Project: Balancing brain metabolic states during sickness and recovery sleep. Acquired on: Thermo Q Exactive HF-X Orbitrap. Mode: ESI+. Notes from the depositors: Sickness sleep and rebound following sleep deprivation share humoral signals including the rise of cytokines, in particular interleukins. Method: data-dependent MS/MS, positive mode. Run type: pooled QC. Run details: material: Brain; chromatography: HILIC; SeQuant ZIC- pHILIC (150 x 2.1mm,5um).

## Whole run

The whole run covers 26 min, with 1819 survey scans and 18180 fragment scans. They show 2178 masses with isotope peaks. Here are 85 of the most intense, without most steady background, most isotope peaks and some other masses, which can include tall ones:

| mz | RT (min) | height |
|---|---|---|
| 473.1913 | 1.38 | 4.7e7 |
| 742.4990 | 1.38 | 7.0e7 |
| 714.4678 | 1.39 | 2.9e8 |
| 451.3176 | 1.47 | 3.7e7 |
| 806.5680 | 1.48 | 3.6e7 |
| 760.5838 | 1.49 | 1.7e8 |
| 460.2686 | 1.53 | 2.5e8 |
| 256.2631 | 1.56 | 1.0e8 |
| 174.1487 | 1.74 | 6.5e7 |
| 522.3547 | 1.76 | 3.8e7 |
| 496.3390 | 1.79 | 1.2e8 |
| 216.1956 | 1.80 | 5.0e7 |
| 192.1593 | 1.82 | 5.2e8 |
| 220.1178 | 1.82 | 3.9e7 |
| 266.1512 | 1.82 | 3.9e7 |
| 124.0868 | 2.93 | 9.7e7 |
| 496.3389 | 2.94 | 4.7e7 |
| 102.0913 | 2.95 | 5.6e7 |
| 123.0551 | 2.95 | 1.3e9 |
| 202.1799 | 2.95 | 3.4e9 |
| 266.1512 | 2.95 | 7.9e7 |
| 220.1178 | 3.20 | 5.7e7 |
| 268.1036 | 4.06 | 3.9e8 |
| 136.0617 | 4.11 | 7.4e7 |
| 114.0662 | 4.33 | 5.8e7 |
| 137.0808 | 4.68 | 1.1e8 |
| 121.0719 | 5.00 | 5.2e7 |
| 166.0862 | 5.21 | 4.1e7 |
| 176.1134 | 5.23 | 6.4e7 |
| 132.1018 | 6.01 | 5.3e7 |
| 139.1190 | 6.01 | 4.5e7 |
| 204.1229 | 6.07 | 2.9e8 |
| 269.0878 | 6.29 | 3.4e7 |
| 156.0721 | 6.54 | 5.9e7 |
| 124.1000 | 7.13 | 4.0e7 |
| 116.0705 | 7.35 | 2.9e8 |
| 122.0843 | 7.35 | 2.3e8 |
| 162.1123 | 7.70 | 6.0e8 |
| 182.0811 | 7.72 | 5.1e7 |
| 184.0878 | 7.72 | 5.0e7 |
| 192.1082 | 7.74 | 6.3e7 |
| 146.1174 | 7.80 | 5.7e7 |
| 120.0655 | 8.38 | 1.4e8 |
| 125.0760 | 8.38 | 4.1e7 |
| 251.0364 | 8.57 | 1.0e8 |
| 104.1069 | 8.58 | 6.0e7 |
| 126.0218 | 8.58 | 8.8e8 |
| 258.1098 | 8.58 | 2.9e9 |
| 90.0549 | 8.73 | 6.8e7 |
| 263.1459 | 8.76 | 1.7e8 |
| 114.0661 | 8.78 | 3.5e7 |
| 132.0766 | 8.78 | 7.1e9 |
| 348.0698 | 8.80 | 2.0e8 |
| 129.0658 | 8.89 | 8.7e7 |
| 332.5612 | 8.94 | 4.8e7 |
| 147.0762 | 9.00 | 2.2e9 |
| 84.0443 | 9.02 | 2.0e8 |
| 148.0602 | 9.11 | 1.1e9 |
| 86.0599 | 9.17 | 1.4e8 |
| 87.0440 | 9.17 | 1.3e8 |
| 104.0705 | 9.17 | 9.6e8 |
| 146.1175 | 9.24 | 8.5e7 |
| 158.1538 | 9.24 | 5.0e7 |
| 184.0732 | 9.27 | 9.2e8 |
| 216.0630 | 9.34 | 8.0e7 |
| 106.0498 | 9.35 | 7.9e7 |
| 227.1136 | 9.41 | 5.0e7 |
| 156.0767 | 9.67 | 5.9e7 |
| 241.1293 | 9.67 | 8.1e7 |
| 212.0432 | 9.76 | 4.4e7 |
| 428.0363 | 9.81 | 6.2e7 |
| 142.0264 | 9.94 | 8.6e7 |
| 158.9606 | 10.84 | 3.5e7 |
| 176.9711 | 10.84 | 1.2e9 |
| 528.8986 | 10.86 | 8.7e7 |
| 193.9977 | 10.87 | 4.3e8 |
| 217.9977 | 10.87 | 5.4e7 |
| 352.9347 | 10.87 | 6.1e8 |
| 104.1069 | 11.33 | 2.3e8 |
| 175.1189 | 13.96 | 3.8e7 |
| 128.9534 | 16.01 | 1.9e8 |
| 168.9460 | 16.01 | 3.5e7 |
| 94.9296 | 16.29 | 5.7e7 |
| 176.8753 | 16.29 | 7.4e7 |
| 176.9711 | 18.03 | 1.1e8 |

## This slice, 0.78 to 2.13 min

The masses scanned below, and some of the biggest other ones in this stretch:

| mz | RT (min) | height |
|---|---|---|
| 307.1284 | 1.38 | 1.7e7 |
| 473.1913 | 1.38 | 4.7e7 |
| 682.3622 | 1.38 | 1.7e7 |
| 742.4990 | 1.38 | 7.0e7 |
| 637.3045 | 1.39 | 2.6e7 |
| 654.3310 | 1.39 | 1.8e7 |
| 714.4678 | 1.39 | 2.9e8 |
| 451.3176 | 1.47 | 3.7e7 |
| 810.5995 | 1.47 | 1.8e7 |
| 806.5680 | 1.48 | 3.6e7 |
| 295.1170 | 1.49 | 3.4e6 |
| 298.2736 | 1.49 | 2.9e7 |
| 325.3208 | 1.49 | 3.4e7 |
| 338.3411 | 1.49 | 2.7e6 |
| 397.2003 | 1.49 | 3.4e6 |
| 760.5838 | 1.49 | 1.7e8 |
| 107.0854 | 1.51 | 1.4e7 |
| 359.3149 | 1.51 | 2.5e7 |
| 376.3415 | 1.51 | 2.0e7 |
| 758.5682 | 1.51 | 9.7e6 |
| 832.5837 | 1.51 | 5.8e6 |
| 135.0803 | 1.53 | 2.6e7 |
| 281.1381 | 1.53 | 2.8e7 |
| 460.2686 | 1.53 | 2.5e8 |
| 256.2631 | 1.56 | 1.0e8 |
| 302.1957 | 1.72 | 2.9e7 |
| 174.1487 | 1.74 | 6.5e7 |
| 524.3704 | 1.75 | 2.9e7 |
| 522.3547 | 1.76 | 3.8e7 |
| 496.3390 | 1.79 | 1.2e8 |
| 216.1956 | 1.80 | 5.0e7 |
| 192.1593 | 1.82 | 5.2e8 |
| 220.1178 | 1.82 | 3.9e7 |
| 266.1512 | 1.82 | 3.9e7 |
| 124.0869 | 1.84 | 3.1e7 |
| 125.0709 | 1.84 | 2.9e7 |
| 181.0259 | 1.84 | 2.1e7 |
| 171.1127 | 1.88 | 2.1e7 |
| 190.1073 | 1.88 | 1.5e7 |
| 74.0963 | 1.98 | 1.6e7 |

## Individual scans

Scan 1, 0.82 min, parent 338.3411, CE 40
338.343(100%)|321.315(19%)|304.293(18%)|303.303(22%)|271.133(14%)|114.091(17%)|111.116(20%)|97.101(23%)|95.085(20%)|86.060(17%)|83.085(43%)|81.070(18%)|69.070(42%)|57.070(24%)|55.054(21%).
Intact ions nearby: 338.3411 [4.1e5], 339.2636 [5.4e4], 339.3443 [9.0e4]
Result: Composition C22H44NO+; not identified further.
Peak formulas, by exact mass:
- 55.054 = C4H7+
- 57.070 = C4H9+
- 69.070 = C5H9+
- 81.070 = C6H9+
- 83.085 = C6H11+
- 86.060 = C4H8NO+
- 95.085 = C7H11+
- 97.101 = C7H13+
- 111.116 = C8H15+
- 114.091 = C6H12NO+
- 303.303 = C22H39+
- 321.315 = C22H41O+
- 338.343 = C22H44NO+ (precursor)

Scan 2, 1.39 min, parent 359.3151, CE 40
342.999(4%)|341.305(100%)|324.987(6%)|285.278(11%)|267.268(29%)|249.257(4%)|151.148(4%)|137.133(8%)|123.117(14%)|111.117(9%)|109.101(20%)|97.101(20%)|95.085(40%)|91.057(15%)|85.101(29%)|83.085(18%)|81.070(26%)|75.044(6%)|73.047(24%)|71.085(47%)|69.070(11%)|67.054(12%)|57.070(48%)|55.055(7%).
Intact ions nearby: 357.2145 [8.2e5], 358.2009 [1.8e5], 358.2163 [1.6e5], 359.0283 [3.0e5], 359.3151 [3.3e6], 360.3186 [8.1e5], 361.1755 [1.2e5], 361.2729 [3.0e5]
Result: Lipid MG 18:0 (C21H42O4, [M+H]+), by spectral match. (monoacylglycerol).
Peak formulas, by exact mass:
- 55.055 = C4H7+
- 57.070 = C4H9+
- 67.054 = C5H7+
- 69.070 = C5H9+
- 71.085 = C5H11+
- 75.044 = C3H7O2+
- 81.070 = C6H9+
- 83.085 = C6H11+
- 85.101 = C6H13+
- 95.085 = C7H11+
- 97.101 = C7H13+
- 109.101 = C8H13+
- 111.117 = C8H15+
- 123.117 = C9H15+
- 137.133 = C10H17+
- 151.148 = C11H19+
- 249.257 = C18H33+
- 267.268 = C18H35O+
- 285.278 = C18H37O2+
- 341.305 = C21H41O3+

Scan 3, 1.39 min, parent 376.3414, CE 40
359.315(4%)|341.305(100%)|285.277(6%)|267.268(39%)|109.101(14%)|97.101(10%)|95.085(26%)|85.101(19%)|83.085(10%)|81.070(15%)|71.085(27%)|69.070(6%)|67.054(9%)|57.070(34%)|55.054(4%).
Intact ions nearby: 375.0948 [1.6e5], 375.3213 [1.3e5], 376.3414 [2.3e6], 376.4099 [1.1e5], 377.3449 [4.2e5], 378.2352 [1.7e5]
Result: Elutes with scan 2, and together they fit one molecule, C21H42O4, as [M+H]+ there and [M+NH4]+ here. Level 3: C21H42O4 | [M+NH4]+ | MG 18:0 or isomer. Belongs to monoacylglycerol.
Peak formulas, by exact mass:
- 71.085 = C5H11+
- 81.070 = C6H9+
- 83.085 = C6H11+
- 85.101 = C6H13+
- 95.085 = C7H11+
- 97.101 = C7H13+
- 109.101 = C8H13+
- 267.268 = C18H35O+
- 341.305 = C21H41O3+

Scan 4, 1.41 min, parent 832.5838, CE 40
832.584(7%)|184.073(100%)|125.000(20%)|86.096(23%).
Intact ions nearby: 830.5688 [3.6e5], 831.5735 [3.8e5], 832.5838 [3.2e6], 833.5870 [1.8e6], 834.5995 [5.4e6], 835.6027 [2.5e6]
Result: phosphatidylcholine; PC 40:7; C48H82NO8P; [M+H]+.
Peak formulas, by exact mass:
- 86.096 = C5H12N+
- 125.000 = C2H6O4P+
- 184.073 = C5H15NO4P+
- 832.584 = C48H83NO8P+ (precursor)

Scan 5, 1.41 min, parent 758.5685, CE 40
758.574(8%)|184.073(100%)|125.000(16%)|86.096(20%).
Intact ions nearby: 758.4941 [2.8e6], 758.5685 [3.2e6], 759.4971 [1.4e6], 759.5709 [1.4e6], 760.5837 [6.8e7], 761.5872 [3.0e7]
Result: PC 34:2, C42H80NO8P, [M+H]+; phosphatidylcholine by its class-specific fragments. Sum composition; the individual chains are not resolved.
Peak formulas, by exact mass:
- 86.096 = C5H12N+
- 125.000 = C2H6O4P+
- 184.073 = C5H15NO4P+
- 758.574 = C42H81NO8P+ (precursor)

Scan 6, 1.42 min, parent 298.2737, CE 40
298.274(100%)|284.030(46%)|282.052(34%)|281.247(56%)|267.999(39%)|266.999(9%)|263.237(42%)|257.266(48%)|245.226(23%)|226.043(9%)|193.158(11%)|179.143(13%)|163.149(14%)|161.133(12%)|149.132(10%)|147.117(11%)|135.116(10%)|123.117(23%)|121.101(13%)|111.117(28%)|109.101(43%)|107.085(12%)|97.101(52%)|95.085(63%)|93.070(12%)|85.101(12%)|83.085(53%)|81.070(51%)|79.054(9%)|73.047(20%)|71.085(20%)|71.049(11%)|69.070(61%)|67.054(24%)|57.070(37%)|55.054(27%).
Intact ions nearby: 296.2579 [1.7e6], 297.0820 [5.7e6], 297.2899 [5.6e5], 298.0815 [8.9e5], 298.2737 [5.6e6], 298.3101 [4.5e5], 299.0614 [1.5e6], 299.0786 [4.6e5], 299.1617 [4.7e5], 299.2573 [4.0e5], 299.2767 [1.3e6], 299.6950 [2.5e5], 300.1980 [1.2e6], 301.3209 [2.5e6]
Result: Composition C18H36NO2+; not identified further.
Peak formulas, by exact mass:
- 55.054 = C4H7+
- 57.070 = C4H9+
- 67.054 = C5H7+
- 69.070 = C5H9+
- 71.049 = C4H7O+
- 71.085 = C5H11+
- 79.054 = C6H7+
- 81.070 = C6H9+
- 83.085 = C6H11+
- 85.101 = C6H13+
- 93.070 = C7H9+
- 95.085 = C7H11+
- 97.101 = C7H13+
- 107.085 = C8H11+
- 109.101 = C8H13+
- 111.117 = C8H15+
- 121.101 = C9H13+
- 123.117 = C9H15+
- 135.116 = C10H15+
- 147.117 = C11H15+
- 149.132 = C11H17+
- 161.133 = C12H17+
- 163.149 = C12H19+
- 245.226 = C18H29+
- 263.237 = C18H31O+
- 281.247 = C18H33O2+
- 298.274 = C18H36NO2+ (precursor)

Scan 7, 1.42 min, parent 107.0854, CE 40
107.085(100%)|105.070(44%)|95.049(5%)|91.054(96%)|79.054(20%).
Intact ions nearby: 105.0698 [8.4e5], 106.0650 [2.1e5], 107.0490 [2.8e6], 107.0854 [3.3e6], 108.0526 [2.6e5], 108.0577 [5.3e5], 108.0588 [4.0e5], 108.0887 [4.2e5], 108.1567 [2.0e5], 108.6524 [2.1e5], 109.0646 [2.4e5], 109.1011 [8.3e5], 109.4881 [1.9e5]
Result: Comes out with scan 6, whose fragments include this mass, so it may be a piece broken off in the ion source. Going by this scan only: Composition C8H11+; not identified further.
Peak formulas, by exact mass:
- 79.054 = C6H7+
- 91.054 = C7H7+
- 107.085 = C8H11+ (precursor)

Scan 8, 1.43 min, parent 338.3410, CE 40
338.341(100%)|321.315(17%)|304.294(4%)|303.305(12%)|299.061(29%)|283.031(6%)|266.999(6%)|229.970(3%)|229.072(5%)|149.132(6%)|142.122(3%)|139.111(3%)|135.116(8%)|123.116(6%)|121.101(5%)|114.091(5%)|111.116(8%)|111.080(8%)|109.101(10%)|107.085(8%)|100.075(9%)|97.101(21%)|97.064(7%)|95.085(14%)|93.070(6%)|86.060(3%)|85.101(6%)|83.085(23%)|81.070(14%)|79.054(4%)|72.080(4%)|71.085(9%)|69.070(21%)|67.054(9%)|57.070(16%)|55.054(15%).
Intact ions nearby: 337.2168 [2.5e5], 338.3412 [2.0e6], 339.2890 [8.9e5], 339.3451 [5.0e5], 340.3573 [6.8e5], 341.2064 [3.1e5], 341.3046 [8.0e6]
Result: Composition C22H44NO+; not identified further. Likely class: Fatty Acyls.
Peak formulas, by exact mass:
- 55.054 = C4H7+
- 57.070 = C4H9+
- 67.054 = C5H7+
- 69.070 = C5H9+
- 71.085 = C5H11+
- 72.080 = C4H10N+
- 79.054 = C6H7+
- 81.070 = C6H9+
- 83.085 = C6H11+
- 85.101 = C6H13+
- 86.060 = C4H8NO+
- 93.070 = C7H9+
- 95.085 = C7H11+
- 97.064 = C6H9O+
- 97.101 = C7H13+
- 100.075 = C5H10NO+
- 107.085 = C8H11+
- 109.101 = C8H13+
- 111.080 = C7H11O+
- 111.116 = C8H15+
- 114.091 = C6H12NO+
- 121.101 = C9H13+
- 123.116 = C9H15+
- 135.116 = C10H15+
- 139.111 = C9H15O+
- 142.122 = C8H16NO+
- 149.132 = C11H17+
- 303.305 = C22H39+
- 321.315 = C22H41O+
- 338.341 = C22H44NO+ (precursor)

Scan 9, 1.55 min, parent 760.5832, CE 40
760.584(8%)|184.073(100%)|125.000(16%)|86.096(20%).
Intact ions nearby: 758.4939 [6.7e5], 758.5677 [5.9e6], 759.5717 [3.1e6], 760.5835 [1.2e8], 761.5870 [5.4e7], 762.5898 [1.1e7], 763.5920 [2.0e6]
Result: Level 3: PC 34:1 | C42H82NO8P | [M+H]+.
Peak formulas, by exact mass:
- 86.096 = C5H12N+
- 125.000 = C2H6O4P+
- 184.073 = C5H15NO4P+
- 760.584 = C42H83NO8P+ (precursor)

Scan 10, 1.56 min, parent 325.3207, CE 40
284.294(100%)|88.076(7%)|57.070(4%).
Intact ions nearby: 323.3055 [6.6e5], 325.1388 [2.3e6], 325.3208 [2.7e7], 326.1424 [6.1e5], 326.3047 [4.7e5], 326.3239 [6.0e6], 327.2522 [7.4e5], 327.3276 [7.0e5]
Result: Best ion formula, uncertain: C20H41N2O+.
Peak formulas, by exact mass:
- 57.070 = C4H9+
- 88.076 = C4H10NO+
- 284.294 = C18H38NO+

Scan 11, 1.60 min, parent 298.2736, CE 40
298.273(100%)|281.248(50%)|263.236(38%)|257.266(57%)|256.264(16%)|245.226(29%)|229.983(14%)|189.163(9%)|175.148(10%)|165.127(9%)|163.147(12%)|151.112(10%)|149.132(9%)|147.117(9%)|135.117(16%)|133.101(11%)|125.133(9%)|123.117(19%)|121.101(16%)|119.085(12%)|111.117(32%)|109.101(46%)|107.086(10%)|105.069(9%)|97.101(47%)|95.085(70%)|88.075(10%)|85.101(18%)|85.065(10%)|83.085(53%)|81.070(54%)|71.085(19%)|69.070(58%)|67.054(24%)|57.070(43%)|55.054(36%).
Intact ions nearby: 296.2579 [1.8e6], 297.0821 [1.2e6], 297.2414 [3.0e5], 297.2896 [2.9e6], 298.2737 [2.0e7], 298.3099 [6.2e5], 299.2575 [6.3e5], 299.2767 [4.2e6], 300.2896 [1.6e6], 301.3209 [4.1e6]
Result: Composition C18H36NO2+; not identified further.
Peak formulas, by exact mass:
- 55.054 = C4H7+
- 57.070 = C4H9+
- 67.054 = C5H7+
- 69.070 = C5H9+
- 71.085 = C5H11+
- 81.070 = C6H9+
- 83.085 = C6H11+
- 85.065 = C5H9O+
- 85.101 = C6H13+
- 88.075 = C4H10NO+
- 95.085 = C7H11+
- 97.101 = C7H13+
- 105.069 = C8H9+
- 107.086 = C8H11+
- 109.101 = C8H13+
- 111.117 = C8H15+
- 119.085 = C9H11+
- 121.101 = C9H13+
- 123.117 = C9H15+
- 125.133 = C9H17+
- 133.101 = C10H13+
- 135.117 = C10H15+
- 147.117 = C11H15+
- 149.132 = C11H17+
- 151.112 = C10H15O+
- 163.147 = C12H19+
- 245.226 = C18H29+
- 256.264 = C16H34NO+
- 263.236 = C18H31O+
- 281.248 = C18H33O2+
- 298.273 = C18H36NO2+ (precursor)

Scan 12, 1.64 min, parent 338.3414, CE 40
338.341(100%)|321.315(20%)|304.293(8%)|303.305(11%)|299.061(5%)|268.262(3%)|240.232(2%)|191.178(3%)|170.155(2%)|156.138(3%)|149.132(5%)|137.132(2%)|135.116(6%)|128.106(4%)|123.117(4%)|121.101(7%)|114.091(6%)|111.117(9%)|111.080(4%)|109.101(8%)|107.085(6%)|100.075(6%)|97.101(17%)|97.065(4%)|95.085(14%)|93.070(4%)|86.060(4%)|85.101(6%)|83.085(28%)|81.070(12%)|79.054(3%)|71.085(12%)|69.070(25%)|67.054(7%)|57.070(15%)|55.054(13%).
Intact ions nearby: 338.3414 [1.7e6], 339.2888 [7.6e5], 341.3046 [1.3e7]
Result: Lipid FA 22:1 amide (C22H43NO, [M+H]+), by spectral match. Belongs to fatty acid amide.
Peak formulas, by exact mass:
- 55.054 = C4H7+
- 57.070 = C4H9+
- 67.054 = C5H7+
- 69.070 = C5H9+
- 71.085 = C5H11+
- 79.054 = C6H7+
- 81.070 = C6H9+
- 83.085 = C6H11+
- 85.101 = C6H13+
- 86.060 = C4H8NO+
- 93.070 = C7H9+
- 95.085 = C7H11+
- 97.065 = C6H9O+
- 97.101 = C7H13+
- 100.075 = C5H10NO+
- 107.085 = C8H11+
- 109.101 = C8H13+
- 111.080 = C7H11O+
- 111.117 = C8H15+
- 114.091 = C6H12NO+
- 121.101 = C9H13+
- 123.117 = C9H15+
- 128.106 = C7H14NO+
- 135.116 = C10H15+
- 137.132 = C10H17+
- 149.132 = C11H17+
- 156.138 = C9H18NO+
- 170.155 = C10H20NO+
- 240.232 = C15H30NO+
- 303.305 = C22H39+
- 321.315 = C22H41O+
- 338.341 = C22H44NO+ (precursor)

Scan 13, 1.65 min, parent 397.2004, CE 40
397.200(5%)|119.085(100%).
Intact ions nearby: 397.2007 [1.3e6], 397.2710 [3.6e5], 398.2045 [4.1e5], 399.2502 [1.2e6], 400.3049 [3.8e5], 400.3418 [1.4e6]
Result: Composition C24H29O5+; not identified further.
Peak formulas, by exact mass:
- 119.085 = C9H11+
- 397.200 = C24H29O5+ (precursor)

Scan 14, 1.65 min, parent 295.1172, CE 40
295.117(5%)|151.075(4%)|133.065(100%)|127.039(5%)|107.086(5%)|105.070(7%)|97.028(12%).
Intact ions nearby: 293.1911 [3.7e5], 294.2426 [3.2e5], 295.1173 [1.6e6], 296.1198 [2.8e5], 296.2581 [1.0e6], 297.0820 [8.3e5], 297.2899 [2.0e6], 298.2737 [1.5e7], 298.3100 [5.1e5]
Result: Level 3: related to the [M+H-H2O]+ ion of Glucopyranose, 1-O-[(2E)-3-(2-hydroxyphenyl)-1-oxo-2-propen-1-yl]-, O=C(C=Cc1ccccc1O)OC1OC(CO)C(O)C(O)C1O, with +H2 -O (-13.9793 Da). 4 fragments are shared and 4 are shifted. That gives C15H19O6+. The link is tentative.
Peak formulas, by exact mass:
- 105.070 = C8H9+
- 133.065 = C9H9O+
- 151.075 = C9H11O2+
- 295.117 = C15H19O6+ (precursor)

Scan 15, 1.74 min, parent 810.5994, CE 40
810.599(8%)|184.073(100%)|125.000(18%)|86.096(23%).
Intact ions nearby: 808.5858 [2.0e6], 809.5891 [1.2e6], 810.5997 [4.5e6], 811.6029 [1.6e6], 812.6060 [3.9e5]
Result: Fragments are those of a phosphatidylcholine. Mass fits PC 38:4, C46H84NO8P, as [M+H]+.
Peak formulas, by exact mass:
- 86.096 = C5H12N+
- 125.000 = C2H6O4P+
- 184.073 = C5H15NO4P+
- 810.599 = C46H85NO8P+ (precursor)

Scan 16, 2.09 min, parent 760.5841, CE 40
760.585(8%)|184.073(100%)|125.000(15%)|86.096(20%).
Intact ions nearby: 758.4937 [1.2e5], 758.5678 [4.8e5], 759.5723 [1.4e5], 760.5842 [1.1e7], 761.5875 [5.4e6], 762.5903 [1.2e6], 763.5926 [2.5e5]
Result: phosphatidylcholine; PC 34:1; C42H82NO8P; [M+H]+. Sum composition; the individual chains are not resolved.
Peak formulas, by exact mass:
- 86.096 = C5H12N+
- 125.000 = C2H6O4P+
- 184.073 = C5H15NO4P+
- 760.585 = C42H83NO8P+ (precursor)

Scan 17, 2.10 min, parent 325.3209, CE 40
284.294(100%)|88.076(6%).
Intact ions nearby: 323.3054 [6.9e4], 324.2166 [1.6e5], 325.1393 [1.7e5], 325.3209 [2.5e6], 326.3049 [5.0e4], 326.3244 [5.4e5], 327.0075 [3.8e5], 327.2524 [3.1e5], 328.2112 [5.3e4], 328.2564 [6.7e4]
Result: Best ion formula, uncertain: C20H41N2O+.
Peak formulas, by exact mass:
- 88.076 = C4H10NO+
- 284.294 = C18H38NO+

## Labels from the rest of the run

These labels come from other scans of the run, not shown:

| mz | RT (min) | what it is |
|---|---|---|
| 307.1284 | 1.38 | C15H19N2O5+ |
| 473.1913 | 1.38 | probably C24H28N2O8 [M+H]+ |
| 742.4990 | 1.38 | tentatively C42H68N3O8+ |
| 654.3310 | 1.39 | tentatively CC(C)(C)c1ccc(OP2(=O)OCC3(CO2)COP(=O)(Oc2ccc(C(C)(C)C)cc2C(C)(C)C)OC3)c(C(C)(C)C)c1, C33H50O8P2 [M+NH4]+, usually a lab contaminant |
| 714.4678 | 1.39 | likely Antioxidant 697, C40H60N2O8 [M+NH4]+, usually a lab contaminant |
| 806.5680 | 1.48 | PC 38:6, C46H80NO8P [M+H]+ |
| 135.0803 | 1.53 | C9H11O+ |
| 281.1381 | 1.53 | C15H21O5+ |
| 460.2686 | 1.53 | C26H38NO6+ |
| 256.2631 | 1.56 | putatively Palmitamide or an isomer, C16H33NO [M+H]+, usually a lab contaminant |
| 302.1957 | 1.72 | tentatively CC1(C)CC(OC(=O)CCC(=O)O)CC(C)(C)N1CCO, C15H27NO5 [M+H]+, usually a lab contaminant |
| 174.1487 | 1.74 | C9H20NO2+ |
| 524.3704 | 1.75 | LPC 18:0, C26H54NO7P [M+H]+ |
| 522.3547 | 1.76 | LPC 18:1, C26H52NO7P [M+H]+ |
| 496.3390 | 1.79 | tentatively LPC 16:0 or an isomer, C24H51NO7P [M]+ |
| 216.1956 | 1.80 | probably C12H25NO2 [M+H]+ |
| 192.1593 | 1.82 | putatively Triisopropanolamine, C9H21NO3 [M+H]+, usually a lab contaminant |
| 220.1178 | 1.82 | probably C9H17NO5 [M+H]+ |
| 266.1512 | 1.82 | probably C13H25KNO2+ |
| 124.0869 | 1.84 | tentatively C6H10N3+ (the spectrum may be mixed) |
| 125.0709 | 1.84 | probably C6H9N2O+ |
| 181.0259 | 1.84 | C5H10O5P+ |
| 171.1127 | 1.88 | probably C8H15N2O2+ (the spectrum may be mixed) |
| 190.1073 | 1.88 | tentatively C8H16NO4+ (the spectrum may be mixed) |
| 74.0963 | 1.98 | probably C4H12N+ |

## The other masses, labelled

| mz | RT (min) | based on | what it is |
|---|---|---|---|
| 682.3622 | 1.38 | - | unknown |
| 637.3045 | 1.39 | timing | probably [M+H]+ of the molecule that gives 654.3310 (C33H50O8P2), usually a lab contaminant |
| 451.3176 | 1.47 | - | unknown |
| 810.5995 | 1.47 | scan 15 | PC 38:4, C46H84NO8P [M+H]+ |
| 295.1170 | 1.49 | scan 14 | C15H19O6+ |
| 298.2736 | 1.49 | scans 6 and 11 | C18H36NO2+ |
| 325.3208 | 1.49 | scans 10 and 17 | tentatively C20H41N2O+ |
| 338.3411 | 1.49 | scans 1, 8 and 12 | putatively FA 22:1 amide, C22H43NO [M+H]+, usually a lab contaminant |
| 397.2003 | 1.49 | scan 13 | C24H29O5+ |
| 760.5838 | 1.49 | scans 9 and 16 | PC 34:1, C42H82NO8P [M+H]+ |
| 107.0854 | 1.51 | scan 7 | C8H11+ |
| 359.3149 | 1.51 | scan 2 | putatively MG 18:0, C21H42O4 [M+H]+ |
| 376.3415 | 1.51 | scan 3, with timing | probably [M+NH4]+ of the molecule that gives 359.3149 (putatively MG 18:0) |
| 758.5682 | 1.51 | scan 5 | PC 34:2, C42H80NO8P [M+H]+ |
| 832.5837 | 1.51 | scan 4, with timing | PC 40:7, C48H82NO8P [M+H]+, though it may just be [M+Na]+ of the molecule that gives 810.5995 (PC 38:4) |

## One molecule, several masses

- At 1.39 min, 2 masses probably come from one molecule, tentatively CC(C)(C)c1ccc(OP2(=O)OCC3(CO2)COP(=O)(Oc2ccc(C(C)(C)C)cc2C(C)(C)C)OC3)c(C(C)(C)C)c1 (C33H50O8P2), usually a lab contaminant: 654.3310 [M+NH4]+ and 637.3045 [M+H]+.
- At 1.51 min, 2 masses probably come from one molecule, putatively MG 18:0 (C21H42O4): 359.3149 [M+H]+ and 376.3415 [M+NH4]+.